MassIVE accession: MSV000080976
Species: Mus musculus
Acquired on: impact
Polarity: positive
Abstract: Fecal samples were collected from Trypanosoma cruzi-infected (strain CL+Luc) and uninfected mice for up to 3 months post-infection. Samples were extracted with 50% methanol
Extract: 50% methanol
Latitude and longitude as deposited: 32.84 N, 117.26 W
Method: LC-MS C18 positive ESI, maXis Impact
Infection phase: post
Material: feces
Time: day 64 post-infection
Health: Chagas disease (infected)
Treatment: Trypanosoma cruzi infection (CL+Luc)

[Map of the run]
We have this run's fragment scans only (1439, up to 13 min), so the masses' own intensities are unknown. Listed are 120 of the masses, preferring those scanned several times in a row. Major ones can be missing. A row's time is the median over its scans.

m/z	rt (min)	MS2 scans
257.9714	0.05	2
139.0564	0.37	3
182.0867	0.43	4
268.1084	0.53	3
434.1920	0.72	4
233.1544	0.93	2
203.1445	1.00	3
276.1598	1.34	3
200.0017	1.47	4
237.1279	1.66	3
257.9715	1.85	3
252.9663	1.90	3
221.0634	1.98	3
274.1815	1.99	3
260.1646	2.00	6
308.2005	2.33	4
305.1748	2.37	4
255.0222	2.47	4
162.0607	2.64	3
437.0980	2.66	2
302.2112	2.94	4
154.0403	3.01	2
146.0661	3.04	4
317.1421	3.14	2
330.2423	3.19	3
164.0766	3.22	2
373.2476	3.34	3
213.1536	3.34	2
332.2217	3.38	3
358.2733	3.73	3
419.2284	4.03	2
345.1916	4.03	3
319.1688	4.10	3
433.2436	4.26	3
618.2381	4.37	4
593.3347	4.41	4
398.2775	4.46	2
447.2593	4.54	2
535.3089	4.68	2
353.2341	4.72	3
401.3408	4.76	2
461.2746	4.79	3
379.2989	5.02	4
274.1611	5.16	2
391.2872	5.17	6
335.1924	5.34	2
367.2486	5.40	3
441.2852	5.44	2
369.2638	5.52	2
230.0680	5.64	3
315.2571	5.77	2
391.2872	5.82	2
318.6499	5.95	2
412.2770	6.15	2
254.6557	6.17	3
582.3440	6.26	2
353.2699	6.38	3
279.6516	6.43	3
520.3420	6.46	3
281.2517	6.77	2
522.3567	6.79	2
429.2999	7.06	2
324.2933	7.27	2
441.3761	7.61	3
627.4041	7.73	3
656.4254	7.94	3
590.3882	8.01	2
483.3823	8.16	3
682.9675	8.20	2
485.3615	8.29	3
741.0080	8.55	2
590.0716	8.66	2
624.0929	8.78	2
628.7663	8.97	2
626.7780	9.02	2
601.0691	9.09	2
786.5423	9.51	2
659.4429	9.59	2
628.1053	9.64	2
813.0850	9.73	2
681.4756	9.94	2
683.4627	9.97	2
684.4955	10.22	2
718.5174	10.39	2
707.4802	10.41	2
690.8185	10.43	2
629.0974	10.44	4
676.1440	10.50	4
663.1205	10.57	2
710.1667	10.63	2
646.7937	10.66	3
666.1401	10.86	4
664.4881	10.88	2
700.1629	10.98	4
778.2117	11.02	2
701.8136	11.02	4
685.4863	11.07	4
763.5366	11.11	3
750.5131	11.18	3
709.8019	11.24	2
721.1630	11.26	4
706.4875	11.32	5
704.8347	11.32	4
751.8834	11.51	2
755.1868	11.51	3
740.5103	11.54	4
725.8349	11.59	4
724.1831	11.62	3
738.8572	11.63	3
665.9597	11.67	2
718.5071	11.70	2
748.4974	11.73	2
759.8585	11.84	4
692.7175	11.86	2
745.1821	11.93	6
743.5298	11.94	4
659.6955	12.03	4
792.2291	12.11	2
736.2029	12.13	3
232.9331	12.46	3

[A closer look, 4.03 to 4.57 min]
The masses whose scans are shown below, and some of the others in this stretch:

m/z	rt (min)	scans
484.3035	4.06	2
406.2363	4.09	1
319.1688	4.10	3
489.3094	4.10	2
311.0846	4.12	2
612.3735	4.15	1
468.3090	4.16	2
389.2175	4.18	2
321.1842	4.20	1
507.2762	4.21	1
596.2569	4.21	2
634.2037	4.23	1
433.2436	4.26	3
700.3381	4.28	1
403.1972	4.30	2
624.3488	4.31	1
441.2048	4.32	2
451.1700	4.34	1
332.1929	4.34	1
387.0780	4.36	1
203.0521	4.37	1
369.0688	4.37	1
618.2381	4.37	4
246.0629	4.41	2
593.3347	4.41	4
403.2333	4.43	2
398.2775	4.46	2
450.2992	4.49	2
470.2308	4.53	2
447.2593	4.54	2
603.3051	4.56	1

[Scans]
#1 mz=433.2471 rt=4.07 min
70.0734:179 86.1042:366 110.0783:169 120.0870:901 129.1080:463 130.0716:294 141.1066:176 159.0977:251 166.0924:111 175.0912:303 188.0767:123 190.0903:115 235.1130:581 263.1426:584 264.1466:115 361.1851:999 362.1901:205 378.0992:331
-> Tentative composition C19H38NaO9+. This scan alone may not settle the call. Much of the strong signal is not assigned to this ion.

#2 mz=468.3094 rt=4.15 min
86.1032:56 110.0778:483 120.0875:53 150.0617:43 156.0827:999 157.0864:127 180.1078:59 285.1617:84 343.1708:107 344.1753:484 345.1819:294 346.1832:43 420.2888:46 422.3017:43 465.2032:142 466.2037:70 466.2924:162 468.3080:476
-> Tentative composition C24H42N3O6+. This scan alone may not settle the call.

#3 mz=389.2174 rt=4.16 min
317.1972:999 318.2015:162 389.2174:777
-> Tentative composition C17H34NaO8+. Estimated probability 0.80.
Ranked candidates for C17H34O8 [M+Na]+:
  CCCCOCCOCCOCCOCCOCCOCCC(=O)O: 0.37
  other: 0.63

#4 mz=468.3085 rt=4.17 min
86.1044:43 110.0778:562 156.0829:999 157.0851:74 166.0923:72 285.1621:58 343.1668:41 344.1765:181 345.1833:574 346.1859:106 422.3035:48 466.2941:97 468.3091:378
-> Tentative composition C24H42N3O6+. This scan alone may not settle the call. Much of the strong signal is not assigned to this ion.

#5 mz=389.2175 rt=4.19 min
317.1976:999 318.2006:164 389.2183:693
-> Tentative composition C17H34NaO8+. Estimated probability 0.80.
Ranked candidates for C17H34O8 [M+Na]+:
  CCCCOCCOCCOCCOCCOCCOCCC(=O)O: 0.37
  other: 0.63

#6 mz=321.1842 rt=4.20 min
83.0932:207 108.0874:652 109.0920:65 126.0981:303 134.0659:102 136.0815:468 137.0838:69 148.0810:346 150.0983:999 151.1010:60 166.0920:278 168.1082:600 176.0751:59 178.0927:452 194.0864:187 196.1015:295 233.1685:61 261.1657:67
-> Tentative composition C17H25N2O4+. The call may need more than this one scan. Much of the strong signal is not assigned to this ion.

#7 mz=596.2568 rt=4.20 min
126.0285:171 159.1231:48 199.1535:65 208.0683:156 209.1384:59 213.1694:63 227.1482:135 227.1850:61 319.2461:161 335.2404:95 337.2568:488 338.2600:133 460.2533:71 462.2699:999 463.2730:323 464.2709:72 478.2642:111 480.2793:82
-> Fragments: 460.2533 C22H38NO9+, 227.1482 C13H23OS+, 213.1694 C13H25S+, 199.1535 C12H23S+. [M+H]+ of C26H45NO10S2; a weak lead is 3-Sulfocholyltaurine, CC(CCC(=O)NCCS(=O)(=O)O)C1CCC2C3C(O)CC4CC(OS(=O)(=O)O)CCC4(C)C3CC(O)C12C or something close to it. Estimated probability 0.52. Likely class: Steroids and steroid derivatives.
Ranked candidates for C26H45NO10S2 [M+H]+:
  3-Sulfocholyltaurine, CC(CCC(=O)NCCS(=O)(=O)O)C1CCC2C3C(O)CC4CC(OS(=O)(=O)O)CCC4(C)C3CC(O)C12C: 0.40
  CC(CCC(=O)NCCS(=O)(=O)O)C1CCC2C3C(OS(=O)(=O)O)CC4CC(O)CCC4(C)C3CC(O)C12C: 0.13
  CC(CCC(=O)NCCS(=O)(=O)O)C1CCC2C3C(OS(=O)(=O)O)C(O)C4CC(O)CCC4(C)C3CCC12C: 0.06
  other: 0.41

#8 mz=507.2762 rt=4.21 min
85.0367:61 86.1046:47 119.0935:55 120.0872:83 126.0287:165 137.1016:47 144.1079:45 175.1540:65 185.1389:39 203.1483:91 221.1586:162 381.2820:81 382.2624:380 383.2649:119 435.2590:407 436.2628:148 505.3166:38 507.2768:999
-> Peaks explained: 435.2590 C20H39N2O6S+, 221.1586 C11H25O2S+, 203.1483 C11H23OS+. Tentative composition C23H43N2O8S+. Estimated probability 0.51.

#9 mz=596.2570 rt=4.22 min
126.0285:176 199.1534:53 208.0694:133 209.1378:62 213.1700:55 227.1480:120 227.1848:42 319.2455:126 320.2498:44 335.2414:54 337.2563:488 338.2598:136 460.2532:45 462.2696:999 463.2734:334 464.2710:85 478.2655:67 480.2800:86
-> Peaks explained: 227.1848 C14H27S+, 227.1480 C13H23OS+, 213.1700 C13H25S+, 199.1534 C12H23S+. [M+H]+ of C26H45NO10S2; a weak lead is 3-Sulfocholyltaurine, CC(CCC(=O)NCCS(=O)(=O)O)C1CCC2C3C(O)CC4CC(OS(=O)(=O)O)CCC4(C)C3CC(O)C12C or something close to it. Estimated probability 0.52.
Ranked candidates for C26H45NO10S2 [M+H]+:
  3-Sulfocholyltaurine, CC(CCC(=O)NCCS(=O)(=O)O)C1CCC2C3C(O)CC4CC(OS(=O)(=O)O)CCC4(C)C3CC(O)C12C: 0.40
  CC(CCC(=O)NCCS(=O)(=O)O)C1CCC2C3C(OS(=O)(=O)O)CC4CC(O)CCC4(C)C3CC(O)C12C: 0.13
  CC(CCC(=O)NCCS(=O)(=O)O)C1CCC2C3C(OS(=O)(=O)O)C(O)C4CC(O)CCC4(C)C3CCC12C: 0.06
  other: 0.41

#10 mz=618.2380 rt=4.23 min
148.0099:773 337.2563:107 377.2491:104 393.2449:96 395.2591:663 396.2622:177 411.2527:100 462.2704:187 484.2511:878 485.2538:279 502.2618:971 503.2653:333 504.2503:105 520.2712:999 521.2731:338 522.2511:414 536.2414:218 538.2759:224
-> Fragments: 538.2759 C24H44NO10S+, 536.2414 C24H42NO8S2+, 522.2511 C25H41NNaO7S+, 520.2712 C26H43NNaO6S+. [M+Na]+ of C26H45NO10S2; a weak lead is 3-Sulfocholyltaurine, CC(CCC(=O)NCCS(=O)(=O)O)C1CCC2C3C(O)CC4CC(OS(=O)(=O)O)CCC4(C)C3CC(O)C12C or something close to it. Estimated probability 0.51.
Ranked candidates for C26H45NO10S2 [M+Na]+:
  3-Sulfocholyltaurine, CC(CCC(=O)NCCS(=O)(=O)O)C1CCC2C3C(O)CC4CC(OS(=O)(=O)O)CCC4(C)C3CC(O)C12C: 0.13
  CC(CCC(=O)NCCS(=O)(=O)O)C1CCC2C3C(OS(=O)(=O)O)CC4CC(O)CCC4(C)C3CC(O)C12C: 0.09
  CC(CCC(=O)NCCS(=O)(=O)O)C1CCC2C3C(OS(=O)(=O)O)C(O)C4CC(O)CCC4(C)C3CCC12C: 0.07
  other: 0.71

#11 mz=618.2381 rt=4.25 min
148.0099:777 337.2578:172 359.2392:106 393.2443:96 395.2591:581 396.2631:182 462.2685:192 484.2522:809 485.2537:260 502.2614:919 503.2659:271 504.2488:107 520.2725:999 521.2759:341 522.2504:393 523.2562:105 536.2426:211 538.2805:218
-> Losses from the precursor: SO3 to 538.2805. Fragment formulas: 538.2805 C26H45NNaO7S+, 522.2504 C25H41NNaO7S+, 520.2725 C26H43NNaO6S+. [M+Na]+ of C26H45NO10S2; a weak lead is 3-Sulfocholyltaurine, CC(CCC(=O)NCCS(=O)(=O)O)C1CCC2C3C(O)CC4CC(OS(=O)(=O)O)CCC4(C)C3CC(O)C12C or something close to it. Estimated probability 0.51.
Ranked candidates for C26H45NO10S2 [M+Na]+:
  3-Sulfocholyltaurine, CC(CCC(=O)NCCS(=O)(=O)O)C1CCC2C3C(O)CC4CC(OS(=O)(=O)O)CCC4(C)C3CC(O)C12C: 0.13
  CC(CCC(=O)NCCS(=O)(=O)O)C1CCC2C3C(OS(=O)(=O)O)CC4CC(O)CCC4(C)C3CC(O)C12C: 0.09
  CC(CCC(=O)NCCS(=O)(=O)O)C1CCC2C3C(OS(=O)(=O)O)C(O)C4CC(O)CCC4(C)C3CCC12C: 0.07
  other: 0.71

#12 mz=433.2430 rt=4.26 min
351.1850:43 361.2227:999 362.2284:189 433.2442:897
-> C19H38NaO9+; most likely C19H38O9 as [M+Na]+. No structure assigned. Estimated probability 0.71.
Ranked candidates for C19H38O9 [M+Na]+:
  CCCCOCCOCCOCCOCCOCCOCCOCCC(=O)O: 0.23
  other: 0.77

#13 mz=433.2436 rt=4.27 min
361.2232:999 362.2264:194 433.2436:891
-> C19H38NaO9+; most likely C19H38O9 as [M+Na]+. No structure assigned. Estimated probability 0.72.
Ranked candidates for C19H38O9 [M+Na]+:
  CCCCOCCOCCOCCOCCOCCOCCOCCC(=O)O: 0.23
  other: 0.77

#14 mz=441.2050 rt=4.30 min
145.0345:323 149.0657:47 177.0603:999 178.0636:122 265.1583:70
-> Composition C24H29N2O6+; not identified further. This scan alone may not settle the call. Much of the strong signal is not assigned to this ion.

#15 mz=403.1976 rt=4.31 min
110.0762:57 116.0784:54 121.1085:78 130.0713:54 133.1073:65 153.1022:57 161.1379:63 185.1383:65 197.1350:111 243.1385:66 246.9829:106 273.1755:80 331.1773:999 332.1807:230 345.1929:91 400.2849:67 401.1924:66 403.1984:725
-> C17H32NaO9+; most likely C17H32O9 as [M+Na]+. No structure assigned. This scan alone may not settle the call. Estimated probability 0.74.
Ranked candidates for C17H32O9 [M+Na]+:
  C=CCOCCOCCOCCOCCOCCOCCOCC(=O)O: 0.15
  C=COCCOCCOCCOCCOCCOCCOCCC(=O)O: 0.09
  C=CC(=O)OCCOCCOCCOCCOCCOCCOCCO: 0.03
  other: 0.73

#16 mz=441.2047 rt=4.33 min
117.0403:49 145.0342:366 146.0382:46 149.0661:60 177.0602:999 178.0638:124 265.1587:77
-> Composition C24H29N2O6+; not identified further. This scan alone may not settle the call. Much of the strong signal is not assigned to this ion.

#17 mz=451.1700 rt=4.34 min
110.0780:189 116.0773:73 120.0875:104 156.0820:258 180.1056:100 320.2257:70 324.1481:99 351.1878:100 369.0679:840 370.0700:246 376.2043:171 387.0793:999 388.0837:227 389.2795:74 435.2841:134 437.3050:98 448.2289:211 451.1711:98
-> By mass alone: 156.0820 C11H10N+.

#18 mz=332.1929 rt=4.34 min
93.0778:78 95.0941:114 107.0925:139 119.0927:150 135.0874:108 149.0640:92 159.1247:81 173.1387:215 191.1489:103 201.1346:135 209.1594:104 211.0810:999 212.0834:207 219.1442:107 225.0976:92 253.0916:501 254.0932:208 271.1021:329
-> Tentative composition C16H30NO4S+. This scan alone may not settle the call. Much of the strong signal is not assigned to this ion.

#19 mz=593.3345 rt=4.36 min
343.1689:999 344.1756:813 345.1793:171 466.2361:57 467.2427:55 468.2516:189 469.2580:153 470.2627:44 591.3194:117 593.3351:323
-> Peaks explained: 469.2580 C28H37O6+, 468.2516 C26H34N3O5+. C33H45N4O6+; most likely C33H44N4O6 as [M+H]+. No structure assigned. Estimated probability 0.88.
Ranked candidates for C33H44N4O6 [M+H]+:
  CCC1=C(C)C(=O)NC1CC1=NC(=Cc2[nH]c(CC3NC(=O)C(CC)C3C)c(C)c2CCC(=O)O)C(CCC(=O)O)=C1C (in silico): 0.12
  CCC=C(C)C(Cc1[nH]c(C=C2N=C(CC3NC(=O)C(C)=C3CC)C(C)=C2CCC(=O)O)c(CCC(=O)O)c1C)NC=O: 0.04
  other: 0.84

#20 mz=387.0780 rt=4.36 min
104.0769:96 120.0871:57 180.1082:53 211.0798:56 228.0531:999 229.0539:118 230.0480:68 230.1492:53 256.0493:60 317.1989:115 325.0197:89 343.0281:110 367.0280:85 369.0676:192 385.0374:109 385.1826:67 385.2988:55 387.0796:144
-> Fragment formulas: 369.0676 C15H10FN8OS+, 228.0531 C10H6N5O2+. Formula only (level 4): ion C15H12FN8O2S+; adduct uncertain.

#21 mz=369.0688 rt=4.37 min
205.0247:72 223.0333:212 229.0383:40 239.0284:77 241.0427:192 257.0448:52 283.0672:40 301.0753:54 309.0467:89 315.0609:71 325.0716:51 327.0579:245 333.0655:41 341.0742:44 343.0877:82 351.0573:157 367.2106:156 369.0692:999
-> Losses from the precursor: H2O to 351.0573, CO to 341.0742, C2H2O to 327.0579, C2H4O2 to 309.0467. Candidate ion formulas, none certain: C13H13N4O9+ 0.14; C16H18ClN2O4S+ 0.14.

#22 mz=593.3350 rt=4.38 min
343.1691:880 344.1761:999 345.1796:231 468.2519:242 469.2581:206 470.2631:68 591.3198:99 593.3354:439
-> C33H45N4O6+; most likely C33H44N4O6 as [M+H]+. No structure assigned. Estimated probability 0.88.
Ranked candidates for C33H44N4O6 [M+H]+:
  CCC1=C(C)C(=O)NC1CC1=NC(=Cc2[nH]c(CC3NC(=O)C(CC)C3C)c(C)c2CCC(=O)O)C(CCC(=O)O)=C1C (in silico): 0.12
  CCC=C(C)C(Cc1[nH]c(C=C2N=C(CC3NC(=O)C(C)=C3CC)C(C)=C2CCC(=O)O)c(CCC(=O)O)c1C)NC=O: 0.04
  other: 0.84

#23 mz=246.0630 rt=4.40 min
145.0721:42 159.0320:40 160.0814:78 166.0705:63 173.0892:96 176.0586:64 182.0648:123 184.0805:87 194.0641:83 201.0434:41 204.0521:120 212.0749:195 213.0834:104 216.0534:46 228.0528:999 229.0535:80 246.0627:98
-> Losses from the precursor: H2O to 228.0528, H2S to 212.0749, C2H2O to 204.0521. Candidate ion formulas, none certain: C10H16NO2S2+ 0.19.

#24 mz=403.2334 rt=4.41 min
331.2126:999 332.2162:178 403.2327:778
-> C18H36NaO8+; most likely C18H36O8 as [M+Na]+. No structure assigned. Estimated probability 0.85.

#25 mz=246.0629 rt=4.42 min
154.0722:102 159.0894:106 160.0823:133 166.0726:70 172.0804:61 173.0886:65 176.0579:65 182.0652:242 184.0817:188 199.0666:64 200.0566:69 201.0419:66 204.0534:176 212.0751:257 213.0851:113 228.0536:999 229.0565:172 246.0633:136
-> Losses from the precursor: H2O to 228.0536, C2H2O to 204.0534. Candidate ion formulas, none certain: C9H12NO7+ 0.80. If right, neutral C9H11NO7, [M+H]+. If C9H12NO7+: assigned product ions: 228.0536 C9H10NO6+, 204.0534 C7H10NO6+.

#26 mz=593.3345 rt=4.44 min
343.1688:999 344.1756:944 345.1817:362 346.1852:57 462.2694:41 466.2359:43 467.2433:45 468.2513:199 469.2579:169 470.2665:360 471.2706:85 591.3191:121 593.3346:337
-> Peaks explained: 470.2665 C26H36N3O5+, 468.2513 C26H34N3O5+. C33H45N4O6+; most likely C33H44N4O6 as [M+H]+. No structure assigned. Estimated probability 0.88.
Ranked candidates for C33H44N4O6 [M+H]+:
  CCC1=C(C)C(=O)NC1CC1=NC(=Cc2[nH]c(CC3NC(=O)C(CC)C3C)c(C)c2CCC(=O)O)C(CCC(=O)O)=C1C (in silico): 0.12
  CCC=C(C)C(Cc1[nH]c(C=C2N=C(CC3NC(=O)C(C)=C3CC)C(C)=C2CCC(=O)O)c(CCC(=O)O)c1C)NC=O: 0.04
  other: 0.84

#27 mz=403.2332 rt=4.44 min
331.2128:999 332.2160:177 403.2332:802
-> C18H36NaO8+; most likely C18H36O8 as [M+Na]+. No structure assigned. Estimated probability 0.85.

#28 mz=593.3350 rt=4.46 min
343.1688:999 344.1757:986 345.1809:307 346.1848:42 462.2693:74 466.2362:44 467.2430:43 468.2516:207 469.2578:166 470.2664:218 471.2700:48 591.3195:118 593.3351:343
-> Peaks explained: 470.2664 C26H36N3O5+, 469.2578 C28H37O6+, 468.2516 C26H34N3O5+, 467.2430 C28H35O6+. C33H45N4O6+; most likely C33H44N4O6 as [M+H]+. No structure assigned. Estimated probability 0.88.
Ranked candidates for C33H44N4O6 [M+H]+:
  CCC1=C(C)C(=O)NC1CC1=NC(=Cc2[nH]c(CC3NC(=O)C(CC)C3C)c(C)c2CCC(=O)O)C(CCC(=O)O)=C1C (in silico): 0.12
  CCC=C(C)C(Cc1[nH]c(C=C2N=C(CC3NC(=O)C(C)=C3CC)C(C)=C2CCC(=O)O)c(CCC(=O)O)c1C)NC=O: 0.04
  other: 0.84

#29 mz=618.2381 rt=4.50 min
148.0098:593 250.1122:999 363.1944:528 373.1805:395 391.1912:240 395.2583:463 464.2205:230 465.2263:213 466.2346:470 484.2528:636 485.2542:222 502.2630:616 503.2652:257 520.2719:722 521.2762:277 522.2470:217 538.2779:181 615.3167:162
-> Tentative composition C26H45NNaO10S2+. This scan alone may not settle the call. Estimated probability 0.83.

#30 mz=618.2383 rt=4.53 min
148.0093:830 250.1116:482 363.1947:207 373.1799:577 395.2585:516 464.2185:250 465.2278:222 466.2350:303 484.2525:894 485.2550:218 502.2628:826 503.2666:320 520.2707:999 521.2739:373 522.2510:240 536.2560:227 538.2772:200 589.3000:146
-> Fragment formulas: 466.2350 C21H40NO6S2+, 250.1116 C10H20NO4S+. Tentative composition C26H45NNaO10S2+. Estimated probability 0.69.
Ranked candidates for C26H45NO10S2 [M+Na]+:
  3-Sulfocholyltaurine, CC(CCC(=O)NCCS(=O)(=O)O)C1CCC2C3C(O)CC4CC(OS(=O)(=O)O)CCC4(C)C3CC(O)C12C: 0.20
  other: 0.80

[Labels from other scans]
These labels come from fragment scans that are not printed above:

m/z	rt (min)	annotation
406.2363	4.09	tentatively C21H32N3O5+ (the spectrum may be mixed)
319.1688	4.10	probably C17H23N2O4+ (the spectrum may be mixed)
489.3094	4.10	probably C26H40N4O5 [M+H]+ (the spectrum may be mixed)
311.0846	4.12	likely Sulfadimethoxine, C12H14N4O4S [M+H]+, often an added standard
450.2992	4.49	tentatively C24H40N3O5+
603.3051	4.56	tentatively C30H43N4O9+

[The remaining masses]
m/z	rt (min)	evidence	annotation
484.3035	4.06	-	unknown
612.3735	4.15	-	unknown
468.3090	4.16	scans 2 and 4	tentatively C24H42N3O6+
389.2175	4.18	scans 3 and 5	tentatively C17H34NaO8+
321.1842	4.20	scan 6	tentatively C17H25N2O4+ (the spectrum may be mixed)
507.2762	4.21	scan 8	tentatively C23H43N2O8S+
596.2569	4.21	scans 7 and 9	tentatively 3-Sulfocholyltaurine or an isomer, C26H45NO10S2 [M+H]+
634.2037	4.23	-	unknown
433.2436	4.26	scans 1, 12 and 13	probably C19H38O9 [M+Na]+
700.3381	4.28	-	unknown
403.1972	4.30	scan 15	probably C17H32O9 [M+Na]+
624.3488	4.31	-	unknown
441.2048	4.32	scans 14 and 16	probably C24H29N2O6+ (the spectrum may be mixed)
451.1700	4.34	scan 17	unknown
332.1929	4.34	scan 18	tentatively C16H30NO4S+ (the spectrum may be mixed)
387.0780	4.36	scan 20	C15H12FN8O2S+
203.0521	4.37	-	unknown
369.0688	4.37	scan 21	unknown
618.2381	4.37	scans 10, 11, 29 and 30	tentatively 3-Sulfocholyltaurine or an isomer, C26H45NO10S2 [M+Na]+
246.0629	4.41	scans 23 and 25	unknown
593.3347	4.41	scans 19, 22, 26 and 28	probably C33H44N4O6 [M+H]+
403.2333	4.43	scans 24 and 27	probably C18H36O8 [M+Na]+
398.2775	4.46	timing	probably [M+NH4]+ of the molecule that gives 403.2333 (C18H36O8)
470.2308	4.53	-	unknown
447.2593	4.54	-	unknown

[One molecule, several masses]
- At 4.43 min, 2 masses probably come from one molecule, C18H36O8: 403.2333 [M+Na]+ and 398.2775 [M+NH4]+.